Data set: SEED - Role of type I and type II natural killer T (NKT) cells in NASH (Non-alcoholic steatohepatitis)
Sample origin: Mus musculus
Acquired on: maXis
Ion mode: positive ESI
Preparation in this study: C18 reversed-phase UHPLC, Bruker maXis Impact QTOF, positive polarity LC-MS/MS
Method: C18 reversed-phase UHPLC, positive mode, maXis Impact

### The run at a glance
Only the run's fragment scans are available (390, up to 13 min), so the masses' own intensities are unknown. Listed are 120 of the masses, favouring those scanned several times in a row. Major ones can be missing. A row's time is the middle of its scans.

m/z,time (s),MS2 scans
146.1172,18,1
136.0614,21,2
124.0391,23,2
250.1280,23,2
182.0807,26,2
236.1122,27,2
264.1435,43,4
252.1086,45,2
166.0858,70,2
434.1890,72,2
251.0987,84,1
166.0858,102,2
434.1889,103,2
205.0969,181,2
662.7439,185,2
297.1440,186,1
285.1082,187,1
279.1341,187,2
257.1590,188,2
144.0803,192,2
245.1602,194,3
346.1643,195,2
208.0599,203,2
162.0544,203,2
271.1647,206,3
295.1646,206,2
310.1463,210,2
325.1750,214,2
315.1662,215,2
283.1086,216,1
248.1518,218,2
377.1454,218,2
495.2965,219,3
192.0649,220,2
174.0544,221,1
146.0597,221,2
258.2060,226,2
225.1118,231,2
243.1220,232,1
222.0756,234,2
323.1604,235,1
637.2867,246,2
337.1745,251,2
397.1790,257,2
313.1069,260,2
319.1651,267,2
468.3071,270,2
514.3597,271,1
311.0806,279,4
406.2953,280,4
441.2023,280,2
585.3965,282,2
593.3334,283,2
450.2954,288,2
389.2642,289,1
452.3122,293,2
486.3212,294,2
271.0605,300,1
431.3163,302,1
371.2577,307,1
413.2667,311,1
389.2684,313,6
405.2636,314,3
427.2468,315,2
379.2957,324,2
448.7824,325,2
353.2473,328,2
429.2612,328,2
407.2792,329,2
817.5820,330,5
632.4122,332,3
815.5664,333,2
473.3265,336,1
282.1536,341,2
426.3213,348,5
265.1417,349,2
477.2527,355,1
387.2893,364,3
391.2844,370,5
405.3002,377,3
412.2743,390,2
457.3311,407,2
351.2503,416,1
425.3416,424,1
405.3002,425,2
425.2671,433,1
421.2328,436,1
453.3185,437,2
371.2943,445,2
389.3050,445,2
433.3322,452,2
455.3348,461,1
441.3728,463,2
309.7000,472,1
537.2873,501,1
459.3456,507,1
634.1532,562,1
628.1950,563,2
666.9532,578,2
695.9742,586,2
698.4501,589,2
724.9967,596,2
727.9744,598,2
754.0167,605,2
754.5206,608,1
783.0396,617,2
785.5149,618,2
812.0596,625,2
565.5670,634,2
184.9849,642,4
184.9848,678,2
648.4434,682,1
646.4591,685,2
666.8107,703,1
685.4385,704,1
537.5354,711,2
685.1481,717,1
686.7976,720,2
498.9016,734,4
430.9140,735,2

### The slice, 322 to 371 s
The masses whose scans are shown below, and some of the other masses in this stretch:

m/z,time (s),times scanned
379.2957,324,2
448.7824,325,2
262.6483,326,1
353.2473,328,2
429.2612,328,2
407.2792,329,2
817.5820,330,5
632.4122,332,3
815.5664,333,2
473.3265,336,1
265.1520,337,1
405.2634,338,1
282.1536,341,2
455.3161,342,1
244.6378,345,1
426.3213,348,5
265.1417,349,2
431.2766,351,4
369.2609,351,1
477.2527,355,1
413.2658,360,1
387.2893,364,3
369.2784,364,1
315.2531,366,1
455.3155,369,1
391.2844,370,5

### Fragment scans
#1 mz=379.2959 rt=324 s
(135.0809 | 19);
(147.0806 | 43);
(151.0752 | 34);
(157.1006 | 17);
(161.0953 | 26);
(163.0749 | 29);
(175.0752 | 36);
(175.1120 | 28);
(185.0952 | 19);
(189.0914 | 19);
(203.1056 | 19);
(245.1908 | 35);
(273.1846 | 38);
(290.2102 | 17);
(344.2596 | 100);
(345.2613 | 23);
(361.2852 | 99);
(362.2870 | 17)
Likely formula C22H38N2O3 ([M+H]+, ion C22H39N2O3+). (p = 0.77).
Peaks:
m/z 135.0809 C9H11O+
m/z 147.0806 C10H11O+
m/z 151.0752 C9H11O2+
m/z 157.1006 C12H13+
m/z 161.0953 C11H13O+
m/z 163.0749 C10H11O2+
m/z 175.0752 C11H11O2+
m/z 175.1120 C12H15O+
m/z 185.0952 C13H13O+
m/z 189.0914 C12H13O2+
m/z 203.1056 C13H15O2+
m/z 290.2102 C18H28NO2+
m/z 361.2852 C22H37N2O2+

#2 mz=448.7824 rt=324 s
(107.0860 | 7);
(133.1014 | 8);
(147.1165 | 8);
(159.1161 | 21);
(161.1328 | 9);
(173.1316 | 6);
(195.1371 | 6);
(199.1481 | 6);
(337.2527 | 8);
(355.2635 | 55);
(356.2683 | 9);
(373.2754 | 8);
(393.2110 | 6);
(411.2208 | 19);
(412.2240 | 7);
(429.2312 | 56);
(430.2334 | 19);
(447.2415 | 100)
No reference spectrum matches. Formula: undetermined. Low-mass fragments fit 173.1316 C13H17+, 161.1328 C12H17+, 159.1161 C12H15+, 147.1165 C11H15+, 133.1014 C10H13+, 107.0860 C8H11+.

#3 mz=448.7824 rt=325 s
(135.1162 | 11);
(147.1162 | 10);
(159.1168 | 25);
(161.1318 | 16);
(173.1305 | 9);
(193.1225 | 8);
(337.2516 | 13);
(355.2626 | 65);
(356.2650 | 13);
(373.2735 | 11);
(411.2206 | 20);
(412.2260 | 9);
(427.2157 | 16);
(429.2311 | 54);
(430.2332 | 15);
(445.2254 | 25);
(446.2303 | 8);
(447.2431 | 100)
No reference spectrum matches. Formula: undetermined. Low-mass fragments fit 161.1318 C12H17+, 159.1168 C12H15+, 147.1162 C11H15+, 135.1162 C10H15+.

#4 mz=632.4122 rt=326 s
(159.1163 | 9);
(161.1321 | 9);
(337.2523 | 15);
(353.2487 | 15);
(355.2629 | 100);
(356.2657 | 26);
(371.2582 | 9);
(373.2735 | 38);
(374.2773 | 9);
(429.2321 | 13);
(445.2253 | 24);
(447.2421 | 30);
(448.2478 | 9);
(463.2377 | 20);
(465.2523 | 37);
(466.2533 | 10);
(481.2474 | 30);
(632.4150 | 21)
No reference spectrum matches. Formula: undetermined. Low-mass fragments fit 161.1321 C12H17+, 159.1163 C12H15+.

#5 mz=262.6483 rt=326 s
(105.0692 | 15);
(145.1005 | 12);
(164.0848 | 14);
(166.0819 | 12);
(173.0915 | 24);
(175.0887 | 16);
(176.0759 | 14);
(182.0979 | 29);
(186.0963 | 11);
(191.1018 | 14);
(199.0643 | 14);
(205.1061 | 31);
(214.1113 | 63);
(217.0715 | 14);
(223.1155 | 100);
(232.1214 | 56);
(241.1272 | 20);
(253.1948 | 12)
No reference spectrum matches. Formula: undetermined.

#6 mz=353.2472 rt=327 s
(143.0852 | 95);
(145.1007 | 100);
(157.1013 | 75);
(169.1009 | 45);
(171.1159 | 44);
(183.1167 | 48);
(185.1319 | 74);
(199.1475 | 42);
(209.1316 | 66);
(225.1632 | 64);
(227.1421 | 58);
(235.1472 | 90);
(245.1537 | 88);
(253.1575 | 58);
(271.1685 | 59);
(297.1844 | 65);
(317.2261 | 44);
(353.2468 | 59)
Composition C24H33O2+; not identified further. (p = 1.00). Class: Steroids and steroid derivatives. Possibly formed in the source.
Peaks:
m/z 143.0852 C11H11+
m/z 145.1007 C11H13+
m/z 157.1013 C12H13+
m/z 169.1009 C13H13+
m/z 171.1159 C13H15+
m/z 183.1167 C14H15+
m/z 185.1319 C14H17+
m/z 199.1475 C15H19+
m/z 209.1316 C16H17+
m/z 225.1632 C17H21+
m/z 227.1421 C16H19O+
m/z 235.1472 C18H19+
m/z 245.1537 C16H21O2+
m/z 253.1575 C18H21O+
m/z 271.1685 C18H23O2+
m/z 297.1844 C20H25O2+
m/z 317.2261 C24H29+
m/z 353.2468 C24H33O2+ (precursor)

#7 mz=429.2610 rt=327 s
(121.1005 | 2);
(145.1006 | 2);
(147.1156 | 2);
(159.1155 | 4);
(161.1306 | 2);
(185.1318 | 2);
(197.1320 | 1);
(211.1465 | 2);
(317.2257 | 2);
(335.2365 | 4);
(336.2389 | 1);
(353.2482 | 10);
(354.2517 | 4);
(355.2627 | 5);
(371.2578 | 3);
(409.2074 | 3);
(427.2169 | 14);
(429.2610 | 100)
Likely formula C24H38O5 ([M+Na]+, ion C24H38NaO5+). (p = 0.96). Class: Steroids and steroid derivatives.
Peaks:
m/z 121.1005 C9H13+
m/z 145.1006 C11H13+
m/z 147.1156 C11H15+
m/z 159.1155 C12H15+
m/z 185.1318 C14H17+
m/z 197.1320 C15H17+
m/z 211.1465 C16H19+
m/z 335.2365 C24H31O+
m/z 353.2482 C24H33O2+
m/z 355.2627 C24H35O2+
m/z 371.2578 C24H35O3+
m/z 429.2610 C24H38NaO5+ (precursor)
Ranked candidates for C24H38O5 [M+Na]+:
6% CC(CCC(=O)O)C1CCC2C3C(=O)C(O)C4CC(O)CCC4(C)C3CCC12C
5% CC(CCC(=O)O)C1CCC2C3C(=CC(O)C12C)C1(C)CCC(O)CC1CC3O
89% none of these

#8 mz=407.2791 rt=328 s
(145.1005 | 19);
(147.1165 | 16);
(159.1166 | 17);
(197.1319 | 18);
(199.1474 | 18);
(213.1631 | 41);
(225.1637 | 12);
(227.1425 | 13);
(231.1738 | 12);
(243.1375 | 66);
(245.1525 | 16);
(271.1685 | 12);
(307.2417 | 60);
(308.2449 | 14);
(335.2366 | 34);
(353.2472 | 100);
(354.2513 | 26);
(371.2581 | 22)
Comes out with scan 7, and together they fit one molecule, C24H38O5, as [M+Na]+ there and [M+H]+ here. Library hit: 3-alpha-7-beta-12-keto; C24H38O5; [M+H]+; C(CC(=O)O)C(C)C1CCC2C3C(O)CC4CC(O)CCC4(C)C3CC(=O)C12C.
Peaks:
m/z 145.1005 C11H13+
m/z 147.1165 C11H15+
m/z 159.1166 C12H15+
m/z 197.1319 C15H17+
m/z 199.1474 C15H19+
m/z 213.1631 C16H21+
m/z 231.1738 C16H23O+
m/z 245.1525 C16H21O2+
m/z 307.2417 C23H31+
m/z 335.2366 C24H31O+
m/z 353.2472 C24H33O2+
m/z 371.2581 C24H35O3+

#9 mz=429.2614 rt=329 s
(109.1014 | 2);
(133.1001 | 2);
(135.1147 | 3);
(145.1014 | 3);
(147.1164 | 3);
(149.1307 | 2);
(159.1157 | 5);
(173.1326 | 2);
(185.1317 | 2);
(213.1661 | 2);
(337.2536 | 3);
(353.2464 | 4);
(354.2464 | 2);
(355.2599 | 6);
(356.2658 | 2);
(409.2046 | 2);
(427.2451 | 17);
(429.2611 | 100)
Comes out with scan 8, and together they fit one molecule, C24H38O5, as [M+H]+ there and [M+Na]+ here. The ion is then C24H38NaO5+.
Peaks:
m/z 109.1014 C8H13+
m/z 133.1001 C10H13+
m/z 145.1014 C11H13+
m/z 147.1164 C11H15+
m/z 159.1157 C12H15+
m/z 173.1326 C13H17+
m/z 185.1317 C14H17+
m/z 337.2536 C24H33O+
m/z 353.2464 C24H33O2+
m/z 355.2599 C22H36NaO2+
m/z 429.2611 C24H38NaO5+ (precursor)

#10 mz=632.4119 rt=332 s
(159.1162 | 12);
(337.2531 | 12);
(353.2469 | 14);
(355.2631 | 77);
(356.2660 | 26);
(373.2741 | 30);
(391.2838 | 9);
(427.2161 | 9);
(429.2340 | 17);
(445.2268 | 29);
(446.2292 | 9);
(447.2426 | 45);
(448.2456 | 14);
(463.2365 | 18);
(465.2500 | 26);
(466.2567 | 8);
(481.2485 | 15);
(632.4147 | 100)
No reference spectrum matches. Formula: undetermined. Low-mass fragments fit 159.1162 C12H15+.

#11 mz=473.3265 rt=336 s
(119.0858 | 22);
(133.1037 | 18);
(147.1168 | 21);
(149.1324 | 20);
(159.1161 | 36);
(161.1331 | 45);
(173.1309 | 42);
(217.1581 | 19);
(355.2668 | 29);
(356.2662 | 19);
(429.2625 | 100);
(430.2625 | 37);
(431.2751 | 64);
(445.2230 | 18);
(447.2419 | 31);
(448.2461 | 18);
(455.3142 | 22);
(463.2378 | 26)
Composition C29H45O5+; not identified further. A better scan would help confirm this.

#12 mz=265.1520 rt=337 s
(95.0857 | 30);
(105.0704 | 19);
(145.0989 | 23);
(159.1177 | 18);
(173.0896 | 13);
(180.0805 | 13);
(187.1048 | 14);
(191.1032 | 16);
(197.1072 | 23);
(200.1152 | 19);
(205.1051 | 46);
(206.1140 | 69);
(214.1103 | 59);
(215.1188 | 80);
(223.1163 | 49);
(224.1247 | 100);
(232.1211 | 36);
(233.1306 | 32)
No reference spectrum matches. Formula: undetermined. Losses from the precursor: C6H6 to 187.1048. Low-mass fragments fit 95.0857 C7H11+.

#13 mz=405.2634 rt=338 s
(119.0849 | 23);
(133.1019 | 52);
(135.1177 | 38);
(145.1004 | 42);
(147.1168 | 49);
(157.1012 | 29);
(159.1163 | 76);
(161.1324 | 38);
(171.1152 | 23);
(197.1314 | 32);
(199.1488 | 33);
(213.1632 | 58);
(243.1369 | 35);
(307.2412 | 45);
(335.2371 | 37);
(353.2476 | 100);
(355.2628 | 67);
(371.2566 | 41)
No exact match. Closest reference: 3-alpha-7-beta-12-keto, CC(CCC(=O)O)C1CCC2C3C(O)CC4CC(O)CCC4(C)C3CC(=O)C12C ([M+H-2H2O]+ 371.2581), shifted by +34.0055 (+H2O2). That gives C24H37O5+. The scaffold is a hypothesis.
Peaks:
m/z 119.0849 C9H11+
m/z 145.1004 C11H13+
m/z 147.1168 C11H15+
m/z 157.1012 C12H13+
m/z 159.1163 C12H15+
m/z 161.1324 C12H17+
m/z 197.1314 C15H17+
m/z 213.1632 C16H21+
m/z 243.1369 C16H19O2+
m/z 307.2412 C23H31+

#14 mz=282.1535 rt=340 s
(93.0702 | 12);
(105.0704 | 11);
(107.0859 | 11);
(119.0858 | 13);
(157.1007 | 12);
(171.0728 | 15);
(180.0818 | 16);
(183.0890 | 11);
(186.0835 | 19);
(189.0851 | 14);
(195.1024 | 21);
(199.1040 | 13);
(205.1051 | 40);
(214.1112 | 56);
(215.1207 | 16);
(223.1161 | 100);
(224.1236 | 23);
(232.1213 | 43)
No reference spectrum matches. Formula: undetermined. Low-mass fragments fit 119.0858 C9H11+, 107.0859 C8H11+, 105.0704 C8H9+, 93.0702 C7H9+.

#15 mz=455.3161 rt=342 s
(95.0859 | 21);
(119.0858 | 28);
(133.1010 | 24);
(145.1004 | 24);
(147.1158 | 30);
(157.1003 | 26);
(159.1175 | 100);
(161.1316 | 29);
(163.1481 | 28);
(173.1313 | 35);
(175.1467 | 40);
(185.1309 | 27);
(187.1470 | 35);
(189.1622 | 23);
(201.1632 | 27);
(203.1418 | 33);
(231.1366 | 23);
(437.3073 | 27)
Composition C29H43O4+; not identified further. (p = 0.99).
Peaks:
m/z 95.0859 C7H11+
m/z 119.0858 C9H11+
m/z 133.1010 C10H13+
m/z 145.1004 C11H13+
m/z 147.1158 C11H15+
m/z 157.1003 C12H13+
m/z 161.1316 C12H17+
m/z 163.1481 C12H19+
m/z 173.1313 C13H17+
m/z 175.1467 C13H19+
m/z 187.1470 C14H19+
m/z 201.1632 C15H21+
m/z 203.1418 C14H19O+
m/z 231.1366 C15H19O2+

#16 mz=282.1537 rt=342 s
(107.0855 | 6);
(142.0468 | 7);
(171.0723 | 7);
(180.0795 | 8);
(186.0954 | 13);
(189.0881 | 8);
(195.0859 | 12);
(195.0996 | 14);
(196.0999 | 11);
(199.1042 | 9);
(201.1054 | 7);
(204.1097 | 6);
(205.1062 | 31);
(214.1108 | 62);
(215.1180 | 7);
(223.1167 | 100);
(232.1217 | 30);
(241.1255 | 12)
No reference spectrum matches. Formula: undetermined. Low-mass fragments fit 107.0855 C8H11+.

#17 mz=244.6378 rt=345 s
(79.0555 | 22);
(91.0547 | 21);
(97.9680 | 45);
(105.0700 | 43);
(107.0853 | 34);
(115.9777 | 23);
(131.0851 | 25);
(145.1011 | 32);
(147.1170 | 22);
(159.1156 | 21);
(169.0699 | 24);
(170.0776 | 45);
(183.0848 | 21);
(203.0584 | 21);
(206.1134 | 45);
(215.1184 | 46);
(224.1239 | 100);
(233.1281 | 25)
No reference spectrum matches. Formula: undetermined.

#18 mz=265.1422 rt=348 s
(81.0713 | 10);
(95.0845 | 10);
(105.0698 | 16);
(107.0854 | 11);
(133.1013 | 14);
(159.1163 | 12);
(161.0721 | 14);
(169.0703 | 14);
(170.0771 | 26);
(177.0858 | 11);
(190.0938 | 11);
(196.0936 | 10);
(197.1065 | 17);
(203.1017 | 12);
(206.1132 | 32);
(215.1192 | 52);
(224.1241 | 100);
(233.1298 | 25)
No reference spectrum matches. Formula: undetermined. Low-mass fragments fit 159.1163 C12H15+, 133.1013 C10H13+, 107.0854 C8H11+, 105.0698 C8H9+, 95.0845 C7H11+.

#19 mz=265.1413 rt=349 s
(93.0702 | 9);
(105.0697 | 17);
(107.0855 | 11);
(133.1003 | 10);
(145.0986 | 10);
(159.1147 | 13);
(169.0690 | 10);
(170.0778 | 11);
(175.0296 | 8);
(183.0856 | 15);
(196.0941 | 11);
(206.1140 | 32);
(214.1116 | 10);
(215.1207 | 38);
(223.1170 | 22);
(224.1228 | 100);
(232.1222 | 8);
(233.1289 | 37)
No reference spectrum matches. Formula: undetermined. Low-mass fragments fit 133.1003 C10H13+, 107.0855 C8H11+, 105.0697 C8H9+, 93.0702 C7H9+.

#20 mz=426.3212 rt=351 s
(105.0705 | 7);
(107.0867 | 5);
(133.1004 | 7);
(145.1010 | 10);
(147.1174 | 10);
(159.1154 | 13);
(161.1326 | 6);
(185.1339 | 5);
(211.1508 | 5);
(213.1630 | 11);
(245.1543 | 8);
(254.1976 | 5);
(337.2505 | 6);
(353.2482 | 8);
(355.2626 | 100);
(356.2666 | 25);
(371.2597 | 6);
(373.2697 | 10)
Likely cholic acid, CC(CCC(=O)O)C1CCC2C3C(O)CC4CC(O)CCC4(C)C3CC(O)C12C or a close isomer (C24H40O5, [M+NH4]+). (p = 0.76). Class: Steroids and steroid derivatives. A better scan would help confirm this.
Peaks:
m/z 105.0705 C8H9+
m/z 133.1004 C10H13+
m/z 145.1010 C11H13+
m/z 147.1174 C11H15+
m/z 161.1326 C12H17+
m/z 213.1630 C16H21+
m/z 337.2505 C24H33O+
m/z 355.2626 C24H35O2+
Ranked candidates for C24H40O5 [M+NH4]+:
10% cholic acid, CC(CCC(=O)O)C1CCC2C3C(O)CC4CC(O)CCC4(C)C3CC(O)C12C
9% avicholic acid, CC(CCC(=O)O)C1C(O)CC2C3C(O)CC4CC(O)CCC4(C)C3CCC21C
9% 1,3,12-Trihydroxycholan-24-oic acid, CC(CCC(=O)O)C1CCC2C3CCC4CC(O)CC(O)C4(C)C3CC(O)C12C
7% CC(CCC(=O)O)C1CCC2C3C(O)CC4CC(O)CCC4(C)C3C(O)CC12C
6% 3a,4b,12a-Trihydroxy-5b-cholanoic acid, CC(CCC(=O)O)C1CCC2C3CCC4C(O)C(O)CCC4(C)C3CC(O)C12C
59% none of these

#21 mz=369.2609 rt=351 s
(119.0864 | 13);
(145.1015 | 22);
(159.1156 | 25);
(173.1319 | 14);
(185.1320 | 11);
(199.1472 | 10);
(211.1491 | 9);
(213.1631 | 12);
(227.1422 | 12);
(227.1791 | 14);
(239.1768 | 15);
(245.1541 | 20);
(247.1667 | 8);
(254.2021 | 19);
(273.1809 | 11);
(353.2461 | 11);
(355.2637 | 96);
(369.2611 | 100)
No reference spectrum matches. Formula: undetermined. Low-mass fragments fit 173.1319 C13H17+, 159.1156 C12H15+, 145.1015 C11H13+.

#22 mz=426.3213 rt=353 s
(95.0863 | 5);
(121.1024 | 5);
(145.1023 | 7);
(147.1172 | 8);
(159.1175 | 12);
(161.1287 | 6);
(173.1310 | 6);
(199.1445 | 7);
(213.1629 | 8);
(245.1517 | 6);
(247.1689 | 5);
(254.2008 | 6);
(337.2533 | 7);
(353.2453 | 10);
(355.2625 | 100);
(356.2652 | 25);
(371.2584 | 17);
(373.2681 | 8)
Likely cholic acid, CC(CCC(=O)O)C1CCC2C3C(O)CC4CC(O)CCC4(C)C3CC(O)C12C or a close isomer (C24H40O5, [M+NH4]+). (p = 0.78). Class: Steroids and steroid derivatives.
Peaks:
m/z 95.0863 C7H11+
m/z 147.1172 C11H15+
m/z 213.1629 C16H21+
m/z 337.2533 C24H33O+
m/z 355.2625 C24H35O2+
Ranked candidates for C24H40O5 [M+NH4]+:
11% cholic acid, CC(CCC(=O)O)C1CCC2C3C(O)CC4CC(O)CCC4(C)C3CC(O)C12C
10% avicholic acid, CC(CCC(=O)O)C1C(O)CC2C3C(O)CC4CC(O)CCC4(C)C3CCC21C
10% 1,3,12-Trihydroxycholan-24-oic acid, CC(CCC(=O)O)C1CCC2C3CCC4CC(O)CC(O)C4(C)C3CC(O)C12C
8% CC(CCC(=O)O)C1CCC2C3C(O)CC4CC(O)CCC4(C)C3C(O)CC12C
6% 3a,4b,12a-Trihydroxy-5b-cholanoic acid, CC(CCC(=O)O)C1CCC2C3CCC4C(O)C(O)CCC4(C)C3CC(O)C12C
55% none of these

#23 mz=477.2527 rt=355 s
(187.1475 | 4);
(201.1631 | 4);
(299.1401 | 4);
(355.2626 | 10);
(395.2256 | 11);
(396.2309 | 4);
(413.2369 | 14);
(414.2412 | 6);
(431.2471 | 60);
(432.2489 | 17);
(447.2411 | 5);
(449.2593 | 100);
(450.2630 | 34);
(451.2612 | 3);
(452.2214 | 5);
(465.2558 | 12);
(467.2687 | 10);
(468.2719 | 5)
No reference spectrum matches. Formula: undetermined. Losses from the precursor: CH2O2 to 431.2471, CH2O2 + H2O to 413.2369.

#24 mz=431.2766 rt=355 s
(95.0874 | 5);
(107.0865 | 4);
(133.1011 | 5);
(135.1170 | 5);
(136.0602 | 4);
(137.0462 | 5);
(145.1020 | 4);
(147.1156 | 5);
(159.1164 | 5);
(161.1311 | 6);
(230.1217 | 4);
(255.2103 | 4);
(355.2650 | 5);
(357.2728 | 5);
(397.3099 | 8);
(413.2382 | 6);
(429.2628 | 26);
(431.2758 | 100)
Appears at about the same time as scan 20, and together they fit one molecule, C24H40O5, as [M+NH4]+ there and [M+Na]+ here. The ion is then C24H40NaO5+.

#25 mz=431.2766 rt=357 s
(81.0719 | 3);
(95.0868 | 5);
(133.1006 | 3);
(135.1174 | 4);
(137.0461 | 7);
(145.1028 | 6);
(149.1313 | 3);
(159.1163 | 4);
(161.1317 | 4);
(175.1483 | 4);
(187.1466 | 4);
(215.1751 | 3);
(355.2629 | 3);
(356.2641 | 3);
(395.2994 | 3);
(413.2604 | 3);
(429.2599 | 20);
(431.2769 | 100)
Comes out with scan 20, and the two masses fit one molecule, C24H40O5, as [M+NH4]+ there and [M+Na]+ here. So this ion is probably C24H40NaO5+.

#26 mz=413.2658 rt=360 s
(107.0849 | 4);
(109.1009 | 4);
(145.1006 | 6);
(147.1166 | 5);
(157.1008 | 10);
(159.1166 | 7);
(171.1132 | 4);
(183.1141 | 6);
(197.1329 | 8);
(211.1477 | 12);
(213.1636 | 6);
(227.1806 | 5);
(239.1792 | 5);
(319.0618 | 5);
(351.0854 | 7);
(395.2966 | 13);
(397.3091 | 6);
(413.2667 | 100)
Best ion formula, uncertain: C24H38NaO4+. (p = 0.84).
Peaks:
m/z 107.0849 C8H11+
m/z 109.1009 C8H13+
m/z 145.1006 C11H13+
m/z 147.1166 C11H15+
m/z 157.1008 C12H13+
m/z 159.1166 C12H15+
m/z 197.1329 C15H17+
m/z 211.1477 C16H19+
m/z 213.1636 C16H21+
m/z 239.1792 C18H23+
m/z 413.2667 C24H38NaO4+ (precursor)
Ranked candidates for C24H38O4 [M+Na]+:
22% Apocholic acid, CC(CCC(=O)O)C1CCC2=C3CCC4CC(O)CCC4(C)C3CC(O)C21C
78% none of these

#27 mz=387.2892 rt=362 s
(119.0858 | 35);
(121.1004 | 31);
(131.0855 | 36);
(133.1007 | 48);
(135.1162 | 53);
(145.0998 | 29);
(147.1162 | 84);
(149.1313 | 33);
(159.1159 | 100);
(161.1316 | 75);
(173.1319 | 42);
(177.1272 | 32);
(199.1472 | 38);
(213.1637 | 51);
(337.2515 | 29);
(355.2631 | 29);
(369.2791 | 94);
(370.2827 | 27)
Likely COC(=O)CCC(C)C1CCC2C3C(O)C(O)C4CC(O)CCC4(C)C3CCC12C or a close isomer (C25H42O5, [M+H-2H2O]+). (p = 0.83). Class: Steroids and steroid derivatives.
Peaks:
m/z 119.0858 C9H11+
m/z 121.1004 C9H13+
m/z 131.0855 C10H11+
m/z 133.1007 C10H13+
m/z 135.1162 C10H15+
m/z 147.1162 C11H15+
m/z 149.1313 C11H17+
m/z 159.1159 C12H15+
m/z 161.1316 C12H17+
m/z 173.1319 C13H17+
m/z 177.1272 C12H17O+
m/z 199.1472 C15H19+
m/z 213.1637 C16H21+
m/z 337.2515 C24H33O+
m/z 355.2631 C24H35O2+
m/z 369.2791 C25H37O2+
Ranked candidates:
23% COC(=O)CCC(C)C1CCC2C3C(O)C(O)C4CC(O)CCC4(C)C3CCC12C as [M+H-2H2O]+
8% COC(=O)CCC(C)C1CCC2C3C(O)CC4(O)CC(O)CCC4(C)C3CCC12C as [M+H-2H2O]+
4% COC(=O)CCC(C)C1CCC2C3CC(=O)C4CC(O)CCC4(C)C3CCC12C as [M+H-H2O]+
65% none of these

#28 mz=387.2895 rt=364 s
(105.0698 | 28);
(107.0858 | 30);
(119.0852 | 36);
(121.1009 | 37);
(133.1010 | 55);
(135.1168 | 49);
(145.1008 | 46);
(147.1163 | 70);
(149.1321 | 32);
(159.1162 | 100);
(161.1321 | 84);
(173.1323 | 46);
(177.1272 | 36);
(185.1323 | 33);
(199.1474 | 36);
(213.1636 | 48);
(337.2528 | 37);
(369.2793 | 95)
Likely COC(=O)CCC(C)C1CCC2C3C(O)C(O)C4CC(O)CCC4(C)C3CCC12C or a close isomer (C25H42O5, [M+H-2H2O]+). (p = 0.84).
Peaks:
m/z 105.0698 C8H9+
m/z 107.0858 C8H11+
m/z 119.0852 C9H11+
m/z 121.1009 C9H13+
m/z 133.1010 C10H13+
m/z 135.1168 C10H15+
m/z 145.1008 C11H13+
m/z 147.1163 C11H15+
m/z 149.1321 C11H17+
m/z 159.1162 C12H15+
m/z 161.1321 C12H17+
m/z 173.1323 C13H17+
m/z 177.1272 C12H17O+
m/z 185.1323 C14H17+
m/z 199.1474 C15H19+
m/z 213.1636 C16H21+
m/z 337.2528 C24H33O+
m/z 369.2793 C25H37O2+
Ranked candidates:
23% COC(=O)CCC(C)C1CCC2C3C(O)C(O)C4CC(O)CCC4(C)C3CCC12C as [M+H-2H2O]+
8% COC(=O)CCC(C)C1CCC2C3C(O)CC4(O)CC(O)CCC4(C)C3CCC12C as [M+H-2H2O]+
4% COC(=O)CCC(C)C1CCC2C3CC(=O)C4CC(O)CCC4(C)C3CCC12C as [M+H-H2O]+
65% none of these

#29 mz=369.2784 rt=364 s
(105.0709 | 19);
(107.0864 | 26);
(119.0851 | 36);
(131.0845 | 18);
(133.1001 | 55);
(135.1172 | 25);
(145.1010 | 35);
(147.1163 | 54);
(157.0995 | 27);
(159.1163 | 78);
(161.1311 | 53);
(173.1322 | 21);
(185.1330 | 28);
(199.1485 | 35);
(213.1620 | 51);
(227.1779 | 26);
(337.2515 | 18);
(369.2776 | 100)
Composition C25H37O2+; not identified further. (p = 1.00). Class: Steroids and steroid derivatives.
Peaks:
m/z 119.0851 C9H11+
m/z 131.0845 C10H11+
m/z 133.1001 C10H13+
m/z 135.1172 C10H15+
m/z 145.1010 C11H13+
m/z 147.1163 C11H15+
m/z 159.1163 C12H15+
m/z 161.1311 C12H17+
m/z 173.1322 C13H17+
m/z 185.1330 C14H17+
m/z 199.1485 C15H19+
m/z 227.1779 C17H23+
m/z 337.2515 C24H33O+
m/z 369.2776 C25H37O2+ (precursor)

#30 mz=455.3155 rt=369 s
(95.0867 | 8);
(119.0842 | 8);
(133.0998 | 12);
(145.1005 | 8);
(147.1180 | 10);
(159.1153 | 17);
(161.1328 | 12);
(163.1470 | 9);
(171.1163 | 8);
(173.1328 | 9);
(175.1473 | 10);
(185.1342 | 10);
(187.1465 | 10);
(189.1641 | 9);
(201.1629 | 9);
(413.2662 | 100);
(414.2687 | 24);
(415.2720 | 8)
Composition C29H43O4+; not identified further. A better scan would help confirm this. (p = 0.93).
Peaks:
m/z 145.1005 C11H13+
m/z 161.1328 C12H17+
m/z 163.1470 C12H19+
m/z 171.1163 C13H15+
m/z 173.1328 C13H17+
m/z 175.1473 C13H19+
m/z 189.1641 C14H21+
m/z 201.1629 C15H21+
m/z 413.2662 C26H37O4+

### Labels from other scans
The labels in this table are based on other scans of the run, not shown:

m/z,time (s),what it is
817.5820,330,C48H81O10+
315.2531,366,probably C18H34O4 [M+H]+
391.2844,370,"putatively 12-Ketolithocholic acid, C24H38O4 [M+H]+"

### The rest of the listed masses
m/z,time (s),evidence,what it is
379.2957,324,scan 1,probably C22H38N2O3 [M+H]+
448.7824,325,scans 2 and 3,unknown
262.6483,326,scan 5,unknown
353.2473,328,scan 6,C24H33O2+
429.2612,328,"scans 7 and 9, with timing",probably [M+Na]+ of the molecule that gives 407.2792 (putatively 3-alpha-7-beta-12-keto)
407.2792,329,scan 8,"putatively 3-alpha-7-beta-12-keto, C24H38O5 [M+H]+"
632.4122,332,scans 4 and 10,unknown
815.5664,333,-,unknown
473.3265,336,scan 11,probably C29H45O5+
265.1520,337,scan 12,unknown
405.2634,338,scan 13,C24H37O5+
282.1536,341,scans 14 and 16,unknown
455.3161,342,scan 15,C29H43O4+
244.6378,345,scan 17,unknown
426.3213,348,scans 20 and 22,"likely cholic acid or an isomer, C24H40O5 [M+NH4]+"
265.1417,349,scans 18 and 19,unknown
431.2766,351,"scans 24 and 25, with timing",probably [M+Na]+ of the molecule that gives 426.3213 (likely cholic acid or an isomer)
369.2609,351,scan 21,unknown
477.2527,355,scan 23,unknown
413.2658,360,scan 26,tentatively C24H38NaO4+
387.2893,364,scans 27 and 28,"likely COC(=O)CCC(C)C1CCC2C3C(O)C(O)C4CC(O)CCC4(C)C3CCC12C or an isomer, C25H42O5 [M+H-2H2O]+"
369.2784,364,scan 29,C25H37O2+
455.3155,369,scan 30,probably C29H43O4+

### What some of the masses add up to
- At 329 s, 2 masses probably come from one molecule, putatively 3-alpha-7-beta-12-keto (C24H38O5): 407.2792 [M+H]+ and 429.2612 [M+Na]+.
- At 348 s, 2 masses probably come from one molecule, likely cholic acid or an isomer (C24H40O5): 426.3213 [M+NH4]+ and 431.2766 [M+Na]+.